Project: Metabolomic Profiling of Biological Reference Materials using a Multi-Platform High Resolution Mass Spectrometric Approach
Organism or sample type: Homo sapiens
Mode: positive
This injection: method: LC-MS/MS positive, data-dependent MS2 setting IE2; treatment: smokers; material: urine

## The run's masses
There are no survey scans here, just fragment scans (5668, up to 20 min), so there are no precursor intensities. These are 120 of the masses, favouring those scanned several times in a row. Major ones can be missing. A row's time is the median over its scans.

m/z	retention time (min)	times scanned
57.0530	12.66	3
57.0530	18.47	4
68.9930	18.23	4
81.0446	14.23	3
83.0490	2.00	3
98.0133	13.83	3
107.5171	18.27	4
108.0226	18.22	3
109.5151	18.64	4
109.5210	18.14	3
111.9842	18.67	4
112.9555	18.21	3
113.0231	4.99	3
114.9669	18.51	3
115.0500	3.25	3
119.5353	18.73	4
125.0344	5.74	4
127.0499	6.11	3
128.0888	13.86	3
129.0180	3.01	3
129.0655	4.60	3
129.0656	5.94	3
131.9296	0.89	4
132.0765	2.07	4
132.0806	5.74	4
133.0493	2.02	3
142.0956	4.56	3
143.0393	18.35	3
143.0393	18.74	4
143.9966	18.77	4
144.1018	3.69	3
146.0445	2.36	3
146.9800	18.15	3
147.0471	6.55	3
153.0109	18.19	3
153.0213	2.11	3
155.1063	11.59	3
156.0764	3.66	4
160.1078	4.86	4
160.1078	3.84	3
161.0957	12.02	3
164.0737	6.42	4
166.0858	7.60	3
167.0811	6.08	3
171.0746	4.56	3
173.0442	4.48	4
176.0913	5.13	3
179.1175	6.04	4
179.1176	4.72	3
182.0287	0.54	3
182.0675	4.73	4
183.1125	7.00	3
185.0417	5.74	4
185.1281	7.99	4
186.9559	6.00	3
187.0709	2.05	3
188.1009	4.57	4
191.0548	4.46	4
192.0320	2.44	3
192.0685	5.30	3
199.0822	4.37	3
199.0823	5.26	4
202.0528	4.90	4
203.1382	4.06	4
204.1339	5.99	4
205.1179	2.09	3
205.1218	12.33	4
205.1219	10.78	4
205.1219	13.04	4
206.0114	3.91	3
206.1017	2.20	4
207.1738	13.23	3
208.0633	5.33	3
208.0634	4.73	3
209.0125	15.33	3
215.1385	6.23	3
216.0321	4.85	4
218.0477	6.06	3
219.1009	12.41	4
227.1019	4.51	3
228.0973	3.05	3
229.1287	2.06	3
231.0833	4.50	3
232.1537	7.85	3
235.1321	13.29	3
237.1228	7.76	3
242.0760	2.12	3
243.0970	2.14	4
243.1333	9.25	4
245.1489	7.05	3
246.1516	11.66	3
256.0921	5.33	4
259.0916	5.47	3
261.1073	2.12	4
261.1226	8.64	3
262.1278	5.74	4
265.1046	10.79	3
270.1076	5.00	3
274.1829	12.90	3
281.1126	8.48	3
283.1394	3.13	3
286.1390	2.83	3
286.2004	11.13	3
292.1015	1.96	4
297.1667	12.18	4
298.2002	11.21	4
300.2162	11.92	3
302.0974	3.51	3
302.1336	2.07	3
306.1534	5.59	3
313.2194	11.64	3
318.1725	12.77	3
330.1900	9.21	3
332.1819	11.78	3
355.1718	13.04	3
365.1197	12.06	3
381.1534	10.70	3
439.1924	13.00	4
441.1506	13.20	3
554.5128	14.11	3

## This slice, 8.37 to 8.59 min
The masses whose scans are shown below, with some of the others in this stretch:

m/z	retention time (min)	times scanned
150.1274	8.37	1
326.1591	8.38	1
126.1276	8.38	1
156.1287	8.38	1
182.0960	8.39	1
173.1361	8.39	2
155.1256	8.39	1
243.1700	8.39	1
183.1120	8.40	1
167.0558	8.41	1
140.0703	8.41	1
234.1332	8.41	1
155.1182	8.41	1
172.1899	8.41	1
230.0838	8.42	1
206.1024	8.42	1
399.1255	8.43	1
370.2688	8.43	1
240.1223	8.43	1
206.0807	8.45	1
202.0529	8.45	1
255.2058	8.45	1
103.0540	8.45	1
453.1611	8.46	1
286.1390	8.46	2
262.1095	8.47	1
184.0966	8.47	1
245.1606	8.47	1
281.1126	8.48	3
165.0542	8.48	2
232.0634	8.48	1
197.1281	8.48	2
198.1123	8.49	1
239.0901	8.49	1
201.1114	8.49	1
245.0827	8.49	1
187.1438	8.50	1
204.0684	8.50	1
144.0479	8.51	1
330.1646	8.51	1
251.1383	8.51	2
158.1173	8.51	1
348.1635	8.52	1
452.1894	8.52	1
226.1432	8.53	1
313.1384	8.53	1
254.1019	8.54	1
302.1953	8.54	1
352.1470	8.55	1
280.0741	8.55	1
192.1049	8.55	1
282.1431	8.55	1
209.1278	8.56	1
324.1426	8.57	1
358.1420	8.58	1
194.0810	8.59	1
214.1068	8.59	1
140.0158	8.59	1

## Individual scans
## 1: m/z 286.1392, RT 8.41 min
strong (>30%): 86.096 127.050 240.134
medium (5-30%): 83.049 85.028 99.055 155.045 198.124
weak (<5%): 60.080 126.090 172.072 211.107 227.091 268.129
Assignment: Ion C12H20N3O5+, likely [M+H]+ of C12H19N3O5; structure open.
Peak assignments: 240.134: C11H18N3O3+ (loss of CH2O2); 198.124: C9H16N3O2+ (loss of C3H4O3); 172.072: C6H10N3O3+ (loss of C6H10O2); 155.045: C6H7N2O3+ (loss of C6H13NO2); 127.050: C5H7N2O2+ (loss of C7H13NO3); 99.055: C4H7N2O+ (loss of C8H13NO4); 86.096: C5H12N+; 85.028: C4H5O2+; 83.049: C5H7O+

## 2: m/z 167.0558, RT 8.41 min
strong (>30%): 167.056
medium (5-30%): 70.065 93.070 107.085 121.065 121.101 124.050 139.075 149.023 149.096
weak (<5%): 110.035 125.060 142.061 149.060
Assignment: Best ion formula, uncertain: C6H7N4O2+. This spectrum alone may not be enough to confirm it.

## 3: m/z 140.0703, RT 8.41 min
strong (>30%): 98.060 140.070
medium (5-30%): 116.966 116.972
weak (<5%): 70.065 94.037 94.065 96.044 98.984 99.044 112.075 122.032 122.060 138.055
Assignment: The ion is C7H10NO2+.
Peak assignments: 140.070: precursor; 122.060: C7H8NO+ (loss of H2O); 112.075: C6H10NO+ (loss of CO); 99.044: C5H7O2+ (loss of C2H3N); 98.060: C5H8NO+ (loss of C2H2O); 94.065: C6H8N+ (loss of CH2O2)

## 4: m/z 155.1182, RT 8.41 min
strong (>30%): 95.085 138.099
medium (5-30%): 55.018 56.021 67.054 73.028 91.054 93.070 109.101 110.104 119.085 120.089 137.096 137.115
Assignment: Fragments with one fitting formula: 109.101 C8H13+, 95.085 C7H11+, 93.070 C7H9+, 67.054 C5H7+, 55.018 C3H3O+. Formula: undetermined. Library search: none.

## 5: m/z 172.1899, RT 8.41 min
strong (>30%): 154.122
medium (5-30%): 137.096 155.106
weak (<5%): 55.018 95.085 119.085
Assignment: Formula: undetermined. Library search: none.

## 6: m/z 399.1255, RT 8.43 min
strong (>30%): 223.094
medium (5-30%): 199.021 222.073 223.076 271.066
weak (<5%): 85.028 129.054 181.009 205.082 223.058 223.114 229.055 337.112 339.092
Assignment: Ion C16H24NaO10+, likely [M+Na]+ of C16H24O10; structure open.
Peak assignments: 337.112: C13H21O10+ (loss of C3H3Na); 271.066: C8H15O10+ (loss of C8H9Na); 223.094: C10H16NaO4+ (loss of C6H8O6); 223.076: C15H11O2+; 199.021: C6H8NaO6+

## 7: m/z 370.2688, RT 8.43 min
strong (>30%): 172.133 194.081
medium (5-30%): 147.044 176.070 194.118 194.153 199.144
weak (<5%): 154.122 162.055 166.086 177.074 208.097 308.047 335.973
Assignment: Fragments with one fitting formula: 172.133 C9H18NO2+. Tentative formulas, best first: C19H36N3O4+ 0.50. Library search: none.

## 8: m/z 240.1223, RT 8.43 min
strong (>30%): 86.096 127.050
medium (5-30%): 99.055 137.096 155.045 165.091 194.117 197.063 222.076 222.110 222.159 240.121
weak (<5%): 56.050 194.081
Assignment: The ion is C12H18NO4+. This scan alone may not settle the call. Much of the strong signal is not assigned to this ion.

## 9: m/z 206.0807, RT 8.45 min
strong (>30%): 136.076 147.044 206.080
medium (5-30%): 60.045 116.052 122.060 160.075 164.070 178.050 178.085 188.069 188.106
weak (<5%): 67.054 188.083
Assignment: The ion is C11H12NO3+.
Peak assignments: 206.080: precursor; 178.085: C10H12NO2+ (loss of CO); 178.050: C9H8NO3+ (loss of C2H4); 164.070: C9H10NO2+ (loss of C2H2O); 160.075: C10H10NO+ (loss of CH2O2); 147.044: C9H7O2+ (loss of C2H5NO); 136.076: C8H10NO+ (loss of C3H2O2); 122.060: C7H8NO+ (loss of C4H4O2); 60.045: C2H6NO+ (loss of C9H6O2)

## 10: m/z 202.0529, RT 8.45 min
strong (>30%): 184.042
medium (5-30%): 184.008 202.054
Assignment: Best ion formula, uncertain: C8H12NO3S+.
Peak assignments: 202.054: precursor; 184.042: C8H10NO2S+ (loss of H2O)

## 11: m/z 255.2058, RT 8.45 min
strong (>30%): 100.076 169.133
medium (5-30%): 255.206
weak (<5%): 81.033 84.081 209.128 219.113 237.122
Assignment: The ion is C14H27N2O2+.
Peak assignments: 255.206: precursor; 169.133: C9H17N2O+ (loss of C5H10O); 100.076: C5H10NO+ (loss of C9H17NO); 81.033: C5H5O+ (loss of C9H22N2O)

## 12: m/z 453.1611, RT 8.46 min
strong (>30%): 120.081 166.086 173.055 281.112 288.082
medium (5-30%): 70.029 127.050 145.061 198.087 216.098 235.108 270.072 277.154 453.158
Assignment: Ion C19H25N4O9+, likely [M+H]+ of C19H24N4O9; structure open.
Possible structures for C19H24N4O9 [M+H]+ (probability): NCC(=O)NC(CC(=O)O)C(=O)NC(CC(=O)O)C(=O)NC(Cc1ccccc1)C(=O)O (in silico) (0.07); NC(CC(=O)O)C(=O)NCC(=O)NC(CC(=O)O)C(=O)NC(Cc1ccccc1)C(=O)O (in silico) (0.04); something else (0.89)
Peak assignments: 453.158: precursor; 288.082: C10H14N3O7+ (loss of C9H11NO2); 281.112: C13H17N2O5+ (loss of C6H8N2O4); 277.154: C15H21N2O3+ (loss of C4H4N2O6); 270.072: C10H12N3O6+ (loss of C9H13NO3); 235.108: C12H15N2O3+; 216.098: C8H14N3O4+; 198.087: C8H12N3O3+; 173.055: C6H9N2O4+; 166.086: C9H12NO2+; 145.061: C5H9N2O3+; 127.050: C5H7N2O2+; 120.081: C8H10N+; 70.029: C3H4NO+

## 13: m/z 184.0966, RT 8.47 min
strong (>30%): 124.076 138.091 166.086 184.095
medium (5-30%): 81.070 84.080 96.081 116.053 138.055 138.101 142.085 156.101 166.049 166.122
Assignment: The ion is C9H14NO3+.
Peak assignments: 184.095: precursor; 166.086: C9H12NO2+ (loss of H2O); 156.101: C8H14NO2+ (loss of CO); 142.085: C7H12NO2+ (loss of C2H2O); 138.091: C8H12NO+ (loss of CH2O2); 138.055: C7H8NO2+ (loss of C2H6O); 124.076: C7H10NO+ (loss of C2H4O2); 96.081: C6H10N+ (loss of C3H4O3); 84.080: C5H10N+ (loss of C4H4O3); 81.070: C6H9+ (loss of C3H5NO3)

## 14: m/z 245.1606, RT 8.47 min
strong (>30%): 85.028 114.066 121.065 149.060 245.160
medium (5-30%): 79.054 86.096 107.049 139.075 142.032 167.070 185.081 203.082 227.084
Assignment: Ion C10H21N4O3+, likely [M+H]+ of C10H20N4O3; structure open. This scan alone may not settle the call.
Possible structures for C10H20N4O3 [M+H]+ (probability): CCC(C)C(NC(=O)CN(C)C(=N)N)C(=O)O (0.09); CC(C)CC(NC(=O)CN(C)C(=N)N)C(=O)O (0.08); something else (0.83)
Peak assignments: 245.160: precursor; 167.070: C7H9N3O2+•; 139.075: C8H11O2+ (loss of C2H10N4O); 121.065: C8H9O+; 114.066: C4H8N3O+ (loss of C6H13NO2); 107.049: C7H7O+; 86.096: C5H12N+ (loss of C5H9N3O3); 85.028: C4H5O2+ (loss of C6H16N4O); 79.054: C6H7+ (loss of C4H14N4O3)

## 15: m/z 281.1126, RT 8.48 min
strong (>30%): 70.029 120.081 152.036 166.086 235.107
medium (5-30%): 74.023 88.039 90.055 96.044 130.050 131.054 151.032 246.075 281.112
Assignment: The ion is C13H17N2O5+.
Peak assignments: 281.112: precursor; 246.075: C13H12NO4+ (loss of H2O + NH3); 235.107: C12H15N2O3+ (loss of CH2O2); 166.086: C9H12NO2+ (loss of C4H5NO3); 130.050: C5H8NO3+ (loss of C8H9NO2); 120.081: C8H10N+ (loss of C5H7NO5); 96.044: C5H6NO+ (loss of C8H11NO4); 90.055: C3H8NO2+ (loss of C10H9NO3); 88.039: C3H6NO2+ (loss of C10H11NO3); 74.023: C2H4NO2+; 70.029: C3H4NO+

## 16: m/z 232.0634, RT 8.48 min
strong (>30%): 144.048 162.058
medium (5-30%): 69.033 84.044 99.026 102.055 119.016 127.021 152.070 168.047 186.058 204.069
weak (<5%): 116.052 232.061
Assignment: The ion is C9H14NO4S+. Class: Carboxylic acids and derivatives.
Peak assignments: 232.061: precursor; 204.069: C8H14NO3S+ (loss of CO); 186.058: C8H12NO2S+ (loss of CH2O2); 168.047: C8H10NOS+ (loss of CH2O2 + H2O); 162.058: C6H12NO2S+ (loss of C3H2O2); 152.070: C8H10NO2+ (loss of CH4O2S); 144.048: C6H10NOS+ (loss of C3H4O3); 127.021: C6H7OS+ (loss of C3H7NO3); 119.016: C4H7O2S+ (loss of C5H7NO2); 116.052: C5H10NS+ (loss of C4H4O4); 102.055: C4H8NO2+ (loss of C5H6O2S); 99.026: C5H7S+ (loss of C4H7NO4); 84.044: C4H6NO+ (loss of C5H8O3S); 69.033: C4H5O+ (loss of C5H9NO3S)

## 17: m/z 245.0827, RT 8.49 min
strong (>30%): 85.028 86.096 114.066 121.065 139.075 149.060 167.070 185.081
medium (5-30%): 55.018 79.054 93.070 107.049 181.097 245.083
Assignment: Fragments with one fitting formula: 121.065 C8H9O+, 114.066 C4H8N3O+, 107.049 C7H7O+, 93.070 C7H9+, 85.028 C4H5O2+, 79.054 C6H7+, 55.018 C3H3O+. Formula: undetermined. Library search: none.

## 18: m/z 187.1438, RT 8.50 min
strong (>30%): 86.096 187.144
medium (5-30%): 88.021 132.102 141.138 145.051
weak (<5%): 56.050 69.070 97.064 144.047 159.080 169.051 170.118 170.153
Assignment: Ion C9H19N2O2+, likely [M+H]+ of C9H18N2O2; structure open.
Peak assignments: 187.144: precursor; 170.118: C9H16NO2+ (loss of NH3); 141.138: C8H17N2+ (loss of CH2O2); 132.102: C6H14NO2+ (loss of C3H5N); 97.064: C6H9O+ (loss of C3H10N2O); 86.096: C5H12N+ (loss of C4H7NO2); 69.070: C5H9+ (loss of C4H10N2O2); 56.050: C3H6N+ (loss of C6H13NO2)

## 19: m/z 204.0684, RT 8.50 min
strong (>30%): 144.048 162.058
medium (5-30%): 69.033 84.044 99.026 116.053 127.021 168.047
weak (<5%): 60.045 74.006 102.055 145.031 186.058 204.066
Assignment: The ion is C8H14NO3S+.
Peak assignments: 204.066: precursor; 168.047: C8H10NOS+ (loss of 2 H2O); 162.058: C6H12NO2S+ (loss of C2H2O); 144.048: C6H10NOS+ (loss of C2H4O2); 127.021: C6H7OS+ (loss of C2H7NO2); 116.053: C5H10NS+ (loss of C3H4O3); 102.055: C4H8NO2+ (loss of C4H6OS); 99.026: C5H7S+ (loss of C3H7NO3); 84.044: C4H6NO+ (loss of C4H8O2S); 69.033: C4H5O+ (loss of C4H9NO2S)

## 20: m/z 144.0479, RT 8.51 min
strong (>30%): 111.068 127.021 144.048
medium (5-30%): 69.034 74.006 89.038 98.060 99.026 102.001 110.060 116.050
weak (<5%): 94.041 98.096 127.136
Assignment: The ion is C6H10NOS+. Possibly formed in the source.
Peak assignments: 144.048: precursor; 127.021: C6H7OS+ (loss of NH3); 110.060: C6H8NO+ (loss of H2S); 102.001: C3H4NOS+ (loss of C3H6); 99.026: C5H7S+ (loss of CH3NO); 98.060: C5H8NO+ (loss of CH2S); 74.006: C2H4NS+ (loss of C4H6O); 69.034: C4H5O+ (loss of C2H5NS)

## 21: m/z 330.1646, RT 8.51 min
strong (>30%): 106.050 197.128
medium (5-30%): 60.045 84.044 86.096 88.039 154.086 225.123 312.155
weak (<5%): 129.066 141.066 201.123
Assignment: The ion is C14H24N3O6+.
Possible structures (probability): Glu-Leu-Ser, CC(C)CC(NC(=O)C(N)CCC(=O)O)C(=O)NC(CO)C(=O)O as [M+H-H2O]+ (0.12); CC(C)CC(NC(=O)C1CCC(=O)N1)C(=O)NC(CO)C(=O)O as [M+H]+ (in silico) (0.07); Glu-Ile-Ser, CCC(C)C(NC(=O)C(N)CCC(=O)O)C(=O)NC(CO)C(=O)O as [M+H-H2O]+ (0.04); something else (0.77)
Peak assignments: 312.155: C14H22N3O5+ (loss of H2O); 225.123: C11H17N2O3+ (loss of C3H7NO3); 197.128: C10H17N2O2+ (loss of C4H7NO4); 154.086: C8H12NO2+ (loss of C6H12N2O4); 141.066: C6H9N2O2+ (loss of C8H15NO4); 106.050: C3H8NO3+; 88.039: C3H6NO2+; 86.096: C5H12N+; 84.044: C4H6NO+; 60.045: C2H6NO+

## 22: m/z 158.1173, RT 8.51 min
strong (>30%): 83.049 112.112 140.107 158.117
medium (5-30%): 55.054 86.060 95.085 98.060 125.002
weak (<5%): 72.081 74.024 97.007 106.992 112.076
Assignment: Ion C8H16NO2+, likely [M+H]+ of C8H15NO2; structure open.
Possible structures for C8H15NO2 [M+H]+ (probability): N-(2-hydroxypropyl)-2-methylbut-2-enamide, CC=C(C)C(=O)NCC(C)O (0.10); N-(3-hydroxypropyl)-2-methylbut-2-enamide, CC=C(C)C(=O)NCCCO (0.06); something else (0.84)
Peak assignments: 158.117: precursor; 140.107: C8H14NO+ (loss of H2O); 112.112: C7H14N+ (loss of CH2O2); 112.076: C6H10NO+ (loss of C2H6O); 98.060: C5H8NO+ (loss of C3H8O); 95.085: C7H11+ (loss of CH5NO2); 86.060: C4H8NO+ (loss of C4H8O); 83.049: C5H7O+ (loss of C3H9NO); 55.054: C4H7+ (loss of C4H9NO2)

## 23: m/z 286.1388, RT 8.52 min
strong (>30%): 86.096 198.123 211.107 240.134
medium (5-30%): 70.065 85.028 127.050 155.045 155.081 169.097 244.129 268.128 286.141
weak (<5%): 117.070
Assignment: Ion C12H20N3O5+, likely [M+H]+ of C12H19N3O5; structure open.
Peak assignments: 286.141: precursor; 268.128: C12H18N3O4+ (loss of H2O); 244.129: C10H18N3O4+ (loss of C2H2O); 240.134: C11H18N3O3+ (loss of CH2O2); 211.107: C10H15N2O3+ (loss of C2H5NO2); 198.123: C9H16N3O2+ (loss of C3H4O3); 169.097: C8H13N2O2+ (loss of C4H7NO3); 155.081: C7H11N2O2+ (loss of C5H9NO3); 155.045: C6H7N2O3+ (loss of C6H13NO2); 127.050: C5H7N2O2+ (loss of C7H13NO3); 86.096: C5H12N+; 85.028: C4H5O2+; 70.065: C4H8N+

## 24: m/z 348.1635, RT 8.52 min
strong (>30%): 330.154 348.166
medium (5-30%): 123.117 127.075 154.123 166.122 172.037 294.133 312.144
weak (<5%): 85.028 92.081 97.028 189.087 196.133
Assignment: The ion is C15H26NO8+.
Possible structures for C15H25NO8 [M+H]+ (probability): O=C(O)CC1(CNC(=O)C2OC(O)C(O)C(O)C2O)CCCCC1 (in silico) (0.16); something else (0.84)
Peak assignments: 348.166: precursor; 330.154: C15H24NO7+ (loss of H2O); 312.144: C15H22NO6+ (loss of 2 H2O); 294.133: C15H20NO5+ (loss of 3 H2O); 196.133: C11H18NO2+ (loss of C4H8O6); 172.037: C7H8O5+•; 166.122: C10H16NO+ (loss of C5H10O7); 154.123: C9H16NO+ (loss of C6H10O7); 127.075: C7H11O2+; 123.117: C9H15+; 97.028: C5H5O2+; 85.028: C4H5O2+

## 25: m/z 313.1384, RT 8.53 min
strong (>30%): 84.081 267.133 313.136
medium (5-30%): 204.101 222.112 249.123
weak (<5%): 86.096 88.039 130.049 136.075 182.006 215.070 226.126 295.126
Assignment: Best ion formula, uncertain: C14H21N2O6+.
Possible structures for C14H17NO6 [M+NH4]+ (probability): 2-[[(1R)-1-carboxy-2-phenylethyl]amino]pentanedioic acid, O=C(O)CCC(NC(Cc1ccccc1)C(=O)O)C(=O)O (0.12); something else (0.88)
Peak assignments: 313.136: precursor; 267.133: C13H19N2O4+ (loss of CH2O2); 249.123: C13H17N2O3+ (loss of CH2O2 + H2O); 222.112: C12H16NO3+ (loss of C2H5NO3); 204.101: C12H14NO2+ (loss of C2H7NO4); 88.039: C3H6NO2+; 86.096: C5H12N+; 84.081: C5H10N+

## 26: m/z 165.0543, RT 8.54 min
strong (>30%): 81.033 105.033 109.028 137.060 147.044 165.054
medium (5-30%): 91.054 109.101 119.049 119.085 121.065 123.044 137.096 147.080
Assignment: The ion is C9H9O3+.
Peak assignments: 165.054: precursor; 147.044: C9H7O2+ (loss of H2O); 137.060: C8H9O2+ (loss of CO); 123.044: C7H7O2+ (loss of C2H2O); 121.065: C8H9O+ (loss of CO2); 119.049: C8H7O+ (loss of CH2O2); 109.028: C6H5O2+ (loss of C3H4O); 105.033: C7H5O+ (loss of C2H4O2); 91.054: C7H7+ (loss of C2H2O3); 81.033: C5H5O+ (loss of C4H4O2)

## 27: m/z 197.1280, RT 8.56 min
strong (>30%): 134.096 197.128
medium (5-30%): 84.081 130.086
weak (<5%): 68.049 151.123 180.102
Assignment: The ion is C10H17N2O2+.
Peak assignments: 197.128: precursor; 134.096: C9H12N+ (loss of CH5NO2); 130.086: C6H12NO2+ (loss of C4H5N); 84.081: C5H10N+ (loss of C5H7NO2)

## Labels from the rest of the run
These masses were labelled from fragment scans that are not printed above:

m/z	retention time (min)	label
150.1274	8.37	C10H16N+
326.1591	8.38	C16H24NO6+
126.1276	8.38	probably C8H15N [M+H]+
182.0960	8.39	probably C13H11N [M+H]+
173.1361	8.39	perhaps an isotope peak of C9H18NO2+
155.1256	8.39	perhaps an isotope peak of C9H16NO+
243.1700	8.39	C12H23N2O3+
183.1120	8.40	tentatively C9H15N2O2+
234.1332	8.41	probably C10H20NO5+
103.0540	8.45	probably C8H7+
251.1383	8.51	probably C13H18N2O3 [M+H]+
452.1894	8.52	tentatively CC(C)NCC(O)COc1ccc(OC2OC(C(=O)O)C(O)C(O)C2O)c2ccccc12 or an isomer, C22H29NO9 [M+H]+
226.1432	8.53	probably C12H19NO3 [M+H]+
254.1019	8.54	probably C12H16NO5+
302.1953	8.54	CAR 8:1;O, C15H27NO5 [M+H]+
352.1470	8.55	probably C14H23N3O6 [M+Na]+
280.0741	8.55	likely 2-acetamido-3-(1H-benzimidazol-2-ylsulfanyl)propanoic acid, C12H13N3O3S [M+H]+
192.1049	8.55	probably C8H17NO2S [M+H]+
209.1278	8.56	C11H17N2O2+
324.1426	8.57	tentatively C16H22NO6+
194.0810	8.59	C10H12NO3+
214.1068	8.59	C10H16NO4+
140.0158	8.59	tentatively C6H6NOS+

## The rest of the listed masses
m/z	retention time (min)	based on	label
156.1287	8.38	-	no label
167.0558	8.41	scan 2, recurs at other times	tentatively C6H7N4O2+ (perhaps background, or a peak's tail)
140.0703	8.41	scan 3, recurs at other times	C7H10NO2+ (perhaps background, or a peak's tail)
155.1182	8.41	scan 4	no label
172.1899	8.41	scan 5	no label
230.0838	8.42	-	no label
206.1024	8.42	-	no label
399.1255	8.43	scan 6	probably C16H24O10 [M+Na]+
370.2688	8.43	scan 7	no label
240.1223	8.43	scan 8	probably C12H18NO4+ (the spectrum may be mixed)
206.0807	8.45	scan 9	C11H12NO3+
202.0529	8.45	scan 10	tentatively C8H12NO3S+
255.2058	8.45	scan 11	C14H27N2O2+
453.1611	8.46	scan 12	probably C19H24N4O9 [M+H]+
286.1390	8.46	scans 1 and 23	probably C12H19N3O5 [M+H]+
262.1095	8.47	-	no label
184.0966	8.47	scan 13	C9H14NO3+
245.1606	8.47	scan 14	probably C10H20N4O3 [M+H]+
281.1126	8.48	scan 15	C13H17N2O5+
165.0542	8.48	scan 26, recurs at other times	C9H9O3+ (perhaps background, or a peak's tail)
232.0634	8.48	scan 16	C9H14NO4S+
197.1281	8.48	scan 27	C10H17N2O2+
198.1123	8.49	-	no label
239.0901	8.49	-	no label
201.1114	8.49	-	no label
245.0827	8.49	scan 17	no label
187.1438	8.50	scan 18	probably C9H18N2O2 [M+H]+
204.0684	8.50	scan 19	C8H14NO3S+
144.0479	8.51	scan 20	probably C6H10NOS+
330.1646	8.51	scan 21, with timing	probably [M+H]+ of the molecule that gives 352.1470 (C14H23N3O6)
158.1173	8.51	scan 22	probably C8H15NO2 [M+H]+
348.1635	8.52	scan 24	C15H26NO8+
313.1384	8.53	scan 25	tentatively C14H21N2O6+
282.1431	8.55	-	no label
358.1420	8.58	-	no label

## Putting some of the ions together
- At 8.55 min, 2 masses probably come from one molecule, C14H23N3O6: 352.1470 [M+Na]+ and 330.1646 [M+H]+.